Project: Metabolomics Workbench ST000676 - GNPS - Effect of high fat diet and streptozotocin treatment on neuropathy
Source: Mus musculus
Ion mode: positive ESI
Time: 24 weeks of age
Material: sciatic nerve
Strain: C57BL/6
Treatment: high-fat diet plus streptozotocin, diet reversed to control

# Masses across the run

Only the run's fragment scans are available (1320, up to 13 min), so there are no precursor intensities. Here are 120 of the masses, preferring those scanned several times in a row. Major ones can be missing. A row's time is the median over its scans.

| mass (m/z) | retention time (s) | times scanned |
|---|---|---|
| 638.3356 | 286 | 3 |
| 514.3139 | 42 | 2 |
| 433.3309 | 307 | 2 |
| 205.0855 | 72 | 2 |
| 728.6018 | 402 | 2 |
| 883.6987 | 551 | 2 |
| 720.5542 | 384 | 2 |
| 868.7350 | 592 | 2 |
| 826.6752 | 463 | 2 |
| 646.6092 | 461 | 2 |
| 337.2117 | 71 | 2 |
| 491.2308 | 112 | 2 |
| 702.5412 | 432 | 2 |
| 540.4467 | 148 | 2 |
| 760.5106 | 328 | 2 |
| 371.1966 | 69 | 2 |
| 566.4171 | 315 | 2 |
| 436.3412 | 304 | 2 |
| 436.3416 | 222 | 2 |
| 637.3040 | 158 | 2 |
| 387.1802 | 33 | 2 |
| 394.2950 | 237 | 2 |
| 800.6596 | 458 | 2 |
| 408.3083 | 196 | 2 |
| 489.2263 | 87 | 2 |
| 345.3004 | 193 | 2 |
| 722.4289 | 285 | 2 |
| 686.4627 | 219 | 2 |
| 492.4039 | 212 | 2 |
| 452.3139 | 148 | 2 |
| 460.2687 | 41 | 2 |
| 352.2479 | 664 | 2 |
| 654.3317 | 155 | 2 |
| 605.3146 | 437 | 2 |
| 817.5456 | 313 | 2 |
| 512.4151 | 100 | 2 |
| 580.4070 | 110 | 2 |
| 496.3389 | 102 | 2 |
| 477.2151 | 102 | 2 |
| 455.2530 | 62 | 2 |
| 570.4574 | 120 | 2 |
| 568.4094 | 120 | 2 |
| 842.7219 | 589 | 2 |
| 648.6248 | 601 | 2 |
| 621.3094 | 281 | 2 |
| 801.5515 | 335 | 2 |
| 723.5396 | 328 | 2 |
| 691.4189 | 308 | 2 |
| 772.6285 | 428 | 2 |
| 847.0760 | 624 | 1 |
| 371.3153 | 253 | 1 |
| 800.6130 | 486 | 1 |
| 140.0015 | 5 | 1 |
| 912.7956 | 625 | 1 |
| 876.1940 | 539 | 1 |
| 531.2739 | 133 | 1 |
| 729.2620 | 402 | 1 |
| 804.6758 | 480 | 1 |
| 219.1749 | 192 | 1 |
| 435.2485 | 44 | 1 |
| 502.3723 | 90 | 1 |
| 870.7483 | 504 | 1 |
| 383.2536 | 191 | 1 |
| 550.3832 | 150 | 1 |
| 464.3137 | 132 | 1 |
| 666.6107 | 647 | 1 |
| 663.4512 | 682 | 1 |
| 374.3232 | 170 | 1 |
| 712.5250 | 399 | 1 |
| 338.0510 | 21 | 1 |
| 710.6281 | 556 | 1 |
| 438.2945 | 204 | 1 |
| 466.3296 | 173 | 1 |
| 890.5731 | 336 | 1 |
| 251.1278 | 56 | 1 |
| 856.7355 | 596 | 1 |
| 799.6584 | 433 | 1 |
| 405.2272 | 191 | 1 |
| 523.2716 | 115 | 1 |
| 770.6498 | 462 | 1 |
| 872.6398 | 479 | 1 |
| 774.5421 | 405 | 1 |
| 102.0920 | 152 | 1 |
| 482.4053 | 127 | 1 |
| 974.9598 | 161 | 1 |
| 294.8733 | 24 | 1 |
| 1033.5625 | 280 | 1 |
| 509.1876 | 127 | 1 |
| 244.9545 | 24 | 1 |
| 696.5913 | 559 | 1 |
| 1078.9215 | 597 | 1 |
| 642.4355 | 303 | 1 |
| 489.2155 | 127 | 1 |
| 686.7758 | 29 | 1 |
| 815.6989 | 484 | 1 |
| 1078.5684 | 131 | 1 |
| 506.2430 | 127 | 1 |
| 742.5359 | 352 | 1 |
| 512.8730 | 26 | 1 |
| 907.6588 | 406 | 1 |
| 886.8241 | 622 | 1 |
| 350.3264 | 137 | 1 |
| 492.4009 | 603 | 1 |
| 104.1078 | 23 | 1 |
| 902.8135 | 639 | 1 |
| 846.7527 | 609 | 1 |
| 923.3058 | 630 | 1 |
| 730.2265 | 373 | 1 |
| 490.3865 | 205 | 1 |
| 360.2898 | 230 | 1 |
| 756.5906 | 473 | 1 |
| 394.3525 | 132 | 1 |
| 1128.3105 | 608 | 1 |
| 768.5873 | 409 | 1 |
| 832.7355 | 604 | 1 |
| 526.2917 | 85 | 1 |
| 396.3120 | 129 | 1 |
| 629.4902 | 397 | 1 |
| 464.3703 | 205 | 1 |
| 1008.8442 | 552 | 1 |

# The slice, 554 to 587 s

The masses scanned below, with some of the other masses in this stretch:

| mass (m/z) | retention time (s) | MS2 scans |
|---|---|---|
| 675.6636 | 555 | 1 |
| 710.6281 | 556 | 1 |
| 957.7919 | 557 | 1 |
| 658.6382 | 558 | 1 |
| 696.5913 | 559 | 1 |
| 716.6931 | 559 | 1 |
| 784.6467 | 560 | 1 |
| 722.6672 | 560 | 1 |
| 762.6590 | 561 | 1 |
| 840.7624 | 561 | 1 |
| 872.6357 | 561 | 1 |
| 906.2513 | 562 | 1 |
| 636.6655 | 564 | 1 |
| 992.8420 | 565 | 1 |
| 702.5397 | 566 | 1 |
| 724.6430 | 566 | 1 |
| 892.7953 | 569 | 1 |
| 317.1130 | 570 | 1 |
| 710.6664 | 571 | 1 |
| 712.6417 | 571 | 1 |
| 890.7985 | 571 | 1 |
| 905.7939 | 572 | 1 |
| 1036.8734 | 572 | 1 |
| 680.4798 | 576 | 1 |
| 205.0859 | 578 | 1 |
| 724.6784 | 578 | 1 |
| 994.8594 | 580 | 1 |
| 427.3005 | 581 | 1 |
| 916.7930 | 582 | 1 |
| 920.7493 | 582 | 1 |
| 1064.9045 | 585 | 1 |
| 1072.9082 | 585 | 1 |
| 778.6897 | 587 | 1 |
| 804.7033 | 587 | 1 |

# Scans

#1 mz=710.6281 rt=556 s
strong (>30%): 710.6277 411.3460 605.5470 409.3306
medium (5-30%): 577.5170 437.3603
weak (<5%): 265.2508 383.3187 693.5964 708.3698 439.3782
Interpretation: [M+NH4]+ of TG 40:1, C43H80O6 (rule-based lipid annotation).
Fragment ions: 409.3306: C25H45O4+; 411.3460: C25H47O4+; 437.3603: C27H49O4+; 577.5170: C37H69O4+; 605.5470: C39H73O4+; 710.6277: C43H84NO6+ (precursor)

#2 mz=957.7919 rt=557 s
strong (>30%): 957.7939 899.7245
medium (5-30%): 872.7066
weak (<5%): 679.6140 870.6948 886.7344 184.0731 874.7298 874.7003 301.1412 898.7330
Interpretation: Tentative composition C55H110N2O8P+.
Fragment ions: 184.0731: C5H15NO4P+; 870.6948: C50H97NO8P+ (C5H13N lost); 872.7066: C50H99NO8P+ (C5H11N lost); 874.7298: C50H101NO8P+ (C5H9N lost); 899.7245: C51H100N2O8P+ (C4H10 lost); 957.7939: C55H110N2O8P+ (precursor)

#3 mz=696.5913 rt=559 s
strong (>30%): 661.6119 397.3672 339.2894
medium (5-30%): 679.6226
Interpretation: Tentative composition C45H78NO4+. This scan alone may not settle the call.

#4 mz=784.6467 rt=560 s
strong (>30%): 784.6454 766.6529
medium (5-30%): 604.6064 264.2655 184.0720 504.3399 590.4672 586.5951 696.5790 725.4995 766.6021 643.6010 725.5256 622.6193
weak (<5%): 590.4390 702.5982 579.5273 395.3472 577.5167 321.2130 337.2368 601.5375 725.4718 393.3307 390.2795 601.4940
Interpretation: Tentative composition C47H87NNaO6+. Another ion of the same compound would help confirm this.

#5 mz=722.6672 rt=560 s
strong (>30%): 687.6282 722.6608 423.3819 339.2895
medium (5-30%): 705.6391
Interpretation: diacylglycerol; DG 18:1_24:1; C45H84O5; [M+NH4]+.
Fragment ions: 339.2895: C21H39O3+; 423.3819: C27H51O3+; 687.6282: C45H83O4+ (H2O + NH3 lost); 705.6391: C45H85O5+ (NH3 lost); 722.6608: C45H88NO5+ (precursor)

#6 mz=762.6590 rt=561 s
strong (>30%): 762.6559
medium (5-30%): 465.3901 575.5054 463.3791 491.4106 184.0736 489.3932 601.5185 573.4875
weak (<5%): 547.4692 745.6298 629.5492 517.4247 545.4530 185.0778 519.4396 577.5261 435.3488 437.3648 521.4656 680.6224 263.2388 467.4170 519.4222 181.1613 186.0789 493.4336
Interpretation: Level 3: TG 44:3 | C47H84O6 | [M+NH4]+.
Fragment ions: 263.2388: C18H31O+; 435.3488: C27H47O4+; 437.3648: C27H49O4+; 463.3791: C29H51O4+; 489.3932: C31H53O4+; 491.4106: C31H55O4+; 517.4247: C33H57O4+; 519.4396: C33H59O4+; 547.4692: C35H63O4+; 573.4875: C37H65O4+; 575.5054: C37H67O4+; 601.5185: C39H69O4+; 629.5492: C41H73O4+; 680.6224: C42H82NO5+ (C5H6O lost); 745.6298: C47H85O6+ (NH3 lost); 762.6559: C47H88NO6+ (precursor)

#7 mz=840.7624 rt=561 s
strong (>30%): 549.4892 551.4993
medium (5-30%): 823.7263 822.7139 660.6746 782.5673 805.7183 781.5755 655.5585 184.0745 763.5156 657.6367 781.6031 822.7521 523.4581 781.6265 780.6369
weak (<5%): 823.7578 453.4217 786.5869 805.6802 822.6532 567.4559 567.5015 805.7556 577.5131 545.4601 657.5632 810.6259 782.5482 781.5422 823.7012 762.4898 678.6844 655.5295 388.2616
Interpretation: Tentative composition C51H102NO7+.

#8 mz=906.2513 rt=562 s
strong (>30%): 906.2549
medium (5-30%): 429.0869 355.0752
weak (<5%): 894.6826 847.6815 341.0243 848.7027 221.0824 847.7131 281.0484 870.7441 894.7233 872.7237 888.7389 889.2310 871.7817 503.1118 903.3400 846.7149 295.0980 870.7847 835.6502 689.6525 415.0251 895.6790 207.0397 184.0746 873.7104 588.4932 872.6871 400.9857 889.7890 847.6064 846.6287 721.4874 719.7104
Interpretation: Likely siloxane background ion. This scan alone may not settle the call. Estimated probability 0.93.

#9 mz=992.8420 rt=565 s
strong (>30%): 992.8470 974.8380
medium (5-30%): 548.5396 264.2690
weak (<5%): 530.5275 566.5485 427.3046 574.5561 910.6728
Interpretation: Likely formula C60H113NO9 ([M+H]+, ion C60H114NO9+). Estimated probability 0.98.
Fragment ions: 264.2690: C18H34N+; 548.5396: C36H70NO2+; 566.5485: C36H72NO3+; 974.8380: C60H112NO8+ (H2O lost); 992.8470: C60H114NO9+ (precursor)
Chance of each structure for C60H113NO9 [M+H]+: CCCCCCCCC=CCCCCCCCC(=O)OCC1OC(OCC(NC(=O)CCCCCCCCCCCCCCCCC)C(O)C=CCCCCCCCCCCCCC)C(O)C(O)C1O (in silico) 0.09; CCCCCCC=CCCCCCCCCCC(=O)OC1C(OCC(NC(=O)CCCCCCCCCCCCCCCCC)C(O)C=CCCCCCCCCCCCCC)OC(CO)C(O)C1O (in silico) 0.06; not listed 0.85

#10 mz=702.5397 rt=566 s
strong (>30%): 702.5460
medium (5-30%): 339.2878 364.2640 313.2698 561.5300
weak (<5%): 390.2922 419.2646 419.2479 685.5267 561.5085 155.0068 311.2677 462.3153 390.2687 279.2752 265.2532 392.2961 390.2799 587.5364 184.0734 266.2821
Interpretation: Tentative composition C39H77NO7P+. This scan alone may not settle the call. Estimated probability 0.70.
Fragment ions: 339.2878: C21H39O3+; 702.5460: C39H77NO7P+ (precursor)

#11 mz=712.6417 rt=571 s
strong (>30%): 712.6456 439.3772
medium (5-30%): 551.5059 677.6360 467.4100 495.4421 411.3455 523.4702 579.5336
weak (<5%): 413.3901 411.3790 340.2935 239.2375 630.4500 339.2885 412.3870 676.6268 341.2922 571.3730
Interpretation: The ion is C43H86NO6+. Estimated probability 1.00.
Fragment ions: 239.2375: C16H31O+; 339.2885: C21H39O3+; 411.3455: C25H47O4+; 439.3772: C27H51O4+; 467.4100: C29H55O4+; 495.4421: C31H59O4+; 523.4702: C33H63O4+; 551.5059: C35H67O4+; 579.5336: C37H71O4+; 712.6456: C43H86NO6+ (precursor)

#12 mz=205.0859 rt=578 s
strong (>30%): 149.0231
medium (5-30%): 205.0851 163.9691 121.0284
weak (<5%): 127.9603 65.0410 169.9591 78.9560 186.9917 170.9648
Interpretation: [M+H-H2O]+ of C12H14O4; probably Monobutyl phthalate, CCCCOC(=O)c1ccccc1C(=O)O or a near isomer. Estimated probability 0.83. Class: Benzene and substituted derivatives.
Fragment ions: 121.0284: C7H5O2+ (C5H8O lost); 149.0231: C8H5O3+ (C4H8 lost); 205.0851: C12H13O3+ (precursor)
Chance of each structure for C12H14O4 [M+H-H2O]+: Monobutyl phthalate, CCCCOC(=O)c1ccccc1C(=O)O 0.39; not listed 0.61

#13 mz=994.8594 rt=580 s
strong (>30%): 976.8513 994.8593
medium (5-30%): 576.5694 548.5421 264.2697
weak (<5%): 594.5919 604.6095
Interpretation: Likely formula C60H115NO9 ([M+H]+, ion C60H116NO9+). Estimated probability 0.91.
Fragment ions: 264.2697: C18H34N+; 548.5421: C36H70NO2+; 576.5694: C38H74NO2+; 976.8513: C60H114NO8+ (H2O lost); 994.8593: C60H116NO9+ (precursor)
Chance of each structure for C60H115NO9 [M+H]+: CCCCCCCCCCCCCC=CC(O)C(COC1OC(CO)C(O)C(O)C1OC(=O)CCCCCCCCCCCCCCC)NC(=O)CCCCCCCCCCCCCCCCCCC (in silico) 0.17; CCCCCCCCCCCCCC=CC(O)C(COC1OC(COC(=O)CCCCCCCCCCCCCCC)C(O)C(O)C1O)NC(=O)CCCCCCCCCCCCCCCCCCC (in silico) 0.04; not listed 0.79

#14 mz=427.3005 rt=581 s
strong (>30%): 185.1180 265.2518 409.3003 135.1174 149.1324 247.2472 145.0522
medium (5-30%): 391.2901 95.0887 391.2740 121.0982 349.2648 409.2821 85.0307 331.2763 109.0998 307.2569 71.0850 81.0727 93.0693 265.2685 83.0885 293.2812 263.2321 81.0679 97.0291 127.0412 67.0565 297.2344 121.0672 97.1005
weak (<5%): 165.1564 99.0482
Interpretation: Fragments with one fitting formula: 149.1324 C11H17+, 135.1174 C10H15+, 97.1005 C7H13+, 97.0291 C5H5O2+, 71.0850 C5H11+. No formula scored well. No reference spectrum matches.

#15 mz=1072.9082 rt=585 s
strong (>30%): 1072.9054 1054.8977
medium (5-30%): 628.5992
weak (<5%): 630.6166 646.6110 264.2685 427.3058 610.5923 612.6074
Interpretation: Lipid HexCer 60:5;O3 (C66H121NO9, [M+H]+); chains and positions are not fixed. Estimated probability 0.92.
Fragment ions: 264.2685: C18H34N+; 427.3058: C24H43O6+; 630.6166: C42H80NO2+; 646.6110: C42H80NO3+; 1054.8977: C66H120NO8+ (H2O lost); 1072.9054: C66H122NO9+ (precursor)

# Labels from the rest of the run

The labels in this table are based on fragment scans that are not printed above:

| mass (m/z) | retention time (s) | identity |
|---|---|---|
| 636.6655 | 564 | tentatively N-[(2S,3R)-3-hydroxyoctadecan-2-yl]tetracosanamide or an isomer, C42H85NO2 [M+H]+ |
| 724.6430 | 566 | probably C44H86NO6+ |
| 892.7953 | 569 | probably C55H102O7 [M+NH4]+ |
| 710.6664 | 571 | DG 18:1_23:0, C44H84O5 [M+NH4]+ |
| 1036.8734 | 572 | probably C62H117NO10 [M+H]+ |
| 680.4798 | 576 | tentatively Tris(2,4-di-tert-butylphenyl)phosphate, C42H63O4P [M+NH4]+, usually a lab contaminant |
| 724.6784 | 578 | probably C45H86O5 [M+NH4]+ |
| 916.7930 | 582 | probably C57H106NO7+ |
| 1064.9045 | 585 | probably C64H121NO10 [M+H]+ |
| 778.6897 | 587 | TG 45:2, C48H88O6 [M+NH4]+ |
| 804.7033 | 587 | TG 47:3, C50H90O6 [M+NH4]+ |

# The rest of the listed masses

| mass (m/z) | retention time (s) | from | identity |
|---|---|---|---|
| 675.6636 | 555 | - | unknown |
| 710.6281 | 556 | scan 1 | TG 40:1, C43H80O6 [M+NH4]+ |
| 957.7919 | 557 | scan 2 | tentatively C55H110N2O8P+ |
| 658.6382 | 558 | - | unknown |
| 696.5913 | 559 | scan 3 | tentatively C45H78NO4+ |
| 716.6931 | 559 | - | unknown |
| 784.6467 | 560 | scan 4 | tentatively C47H87NNaO6+ |
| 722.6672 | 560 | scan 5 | DG 18:1_24:1, C45H84O5 [M+NH4]+ |
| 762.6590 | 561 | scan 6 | TG 44:3, C47H84O6 [M+NH4]+ |
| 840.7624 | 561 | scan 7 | tentatively C51H102NO7+ |
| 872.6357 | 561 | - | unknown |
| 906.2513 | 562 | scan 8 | probably a siloxane background ion |
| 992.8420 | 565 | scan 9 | probably C60H113NO9 [M+H]+ |
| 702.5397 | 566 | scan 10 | tentatively C39H77NO7P+ |
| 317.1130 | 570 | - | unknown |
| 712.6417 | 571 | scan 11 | C43H86NO6+ |
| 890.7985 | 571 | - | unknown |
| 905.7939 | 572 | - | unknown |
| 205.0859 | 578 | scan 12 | likely Monobutyl phthalate or an isomer, C12H14O4 [M+H-H2O]+, usually a lab contaminant |
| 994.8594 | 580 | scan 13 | probably C60H115NO9 [M+H]+ |
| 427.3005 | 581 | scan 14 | unknown |
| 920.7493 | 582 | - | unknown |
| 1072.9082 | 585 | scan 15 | HexCer 60:5;O3, C66H121NO9 [M+H]+ |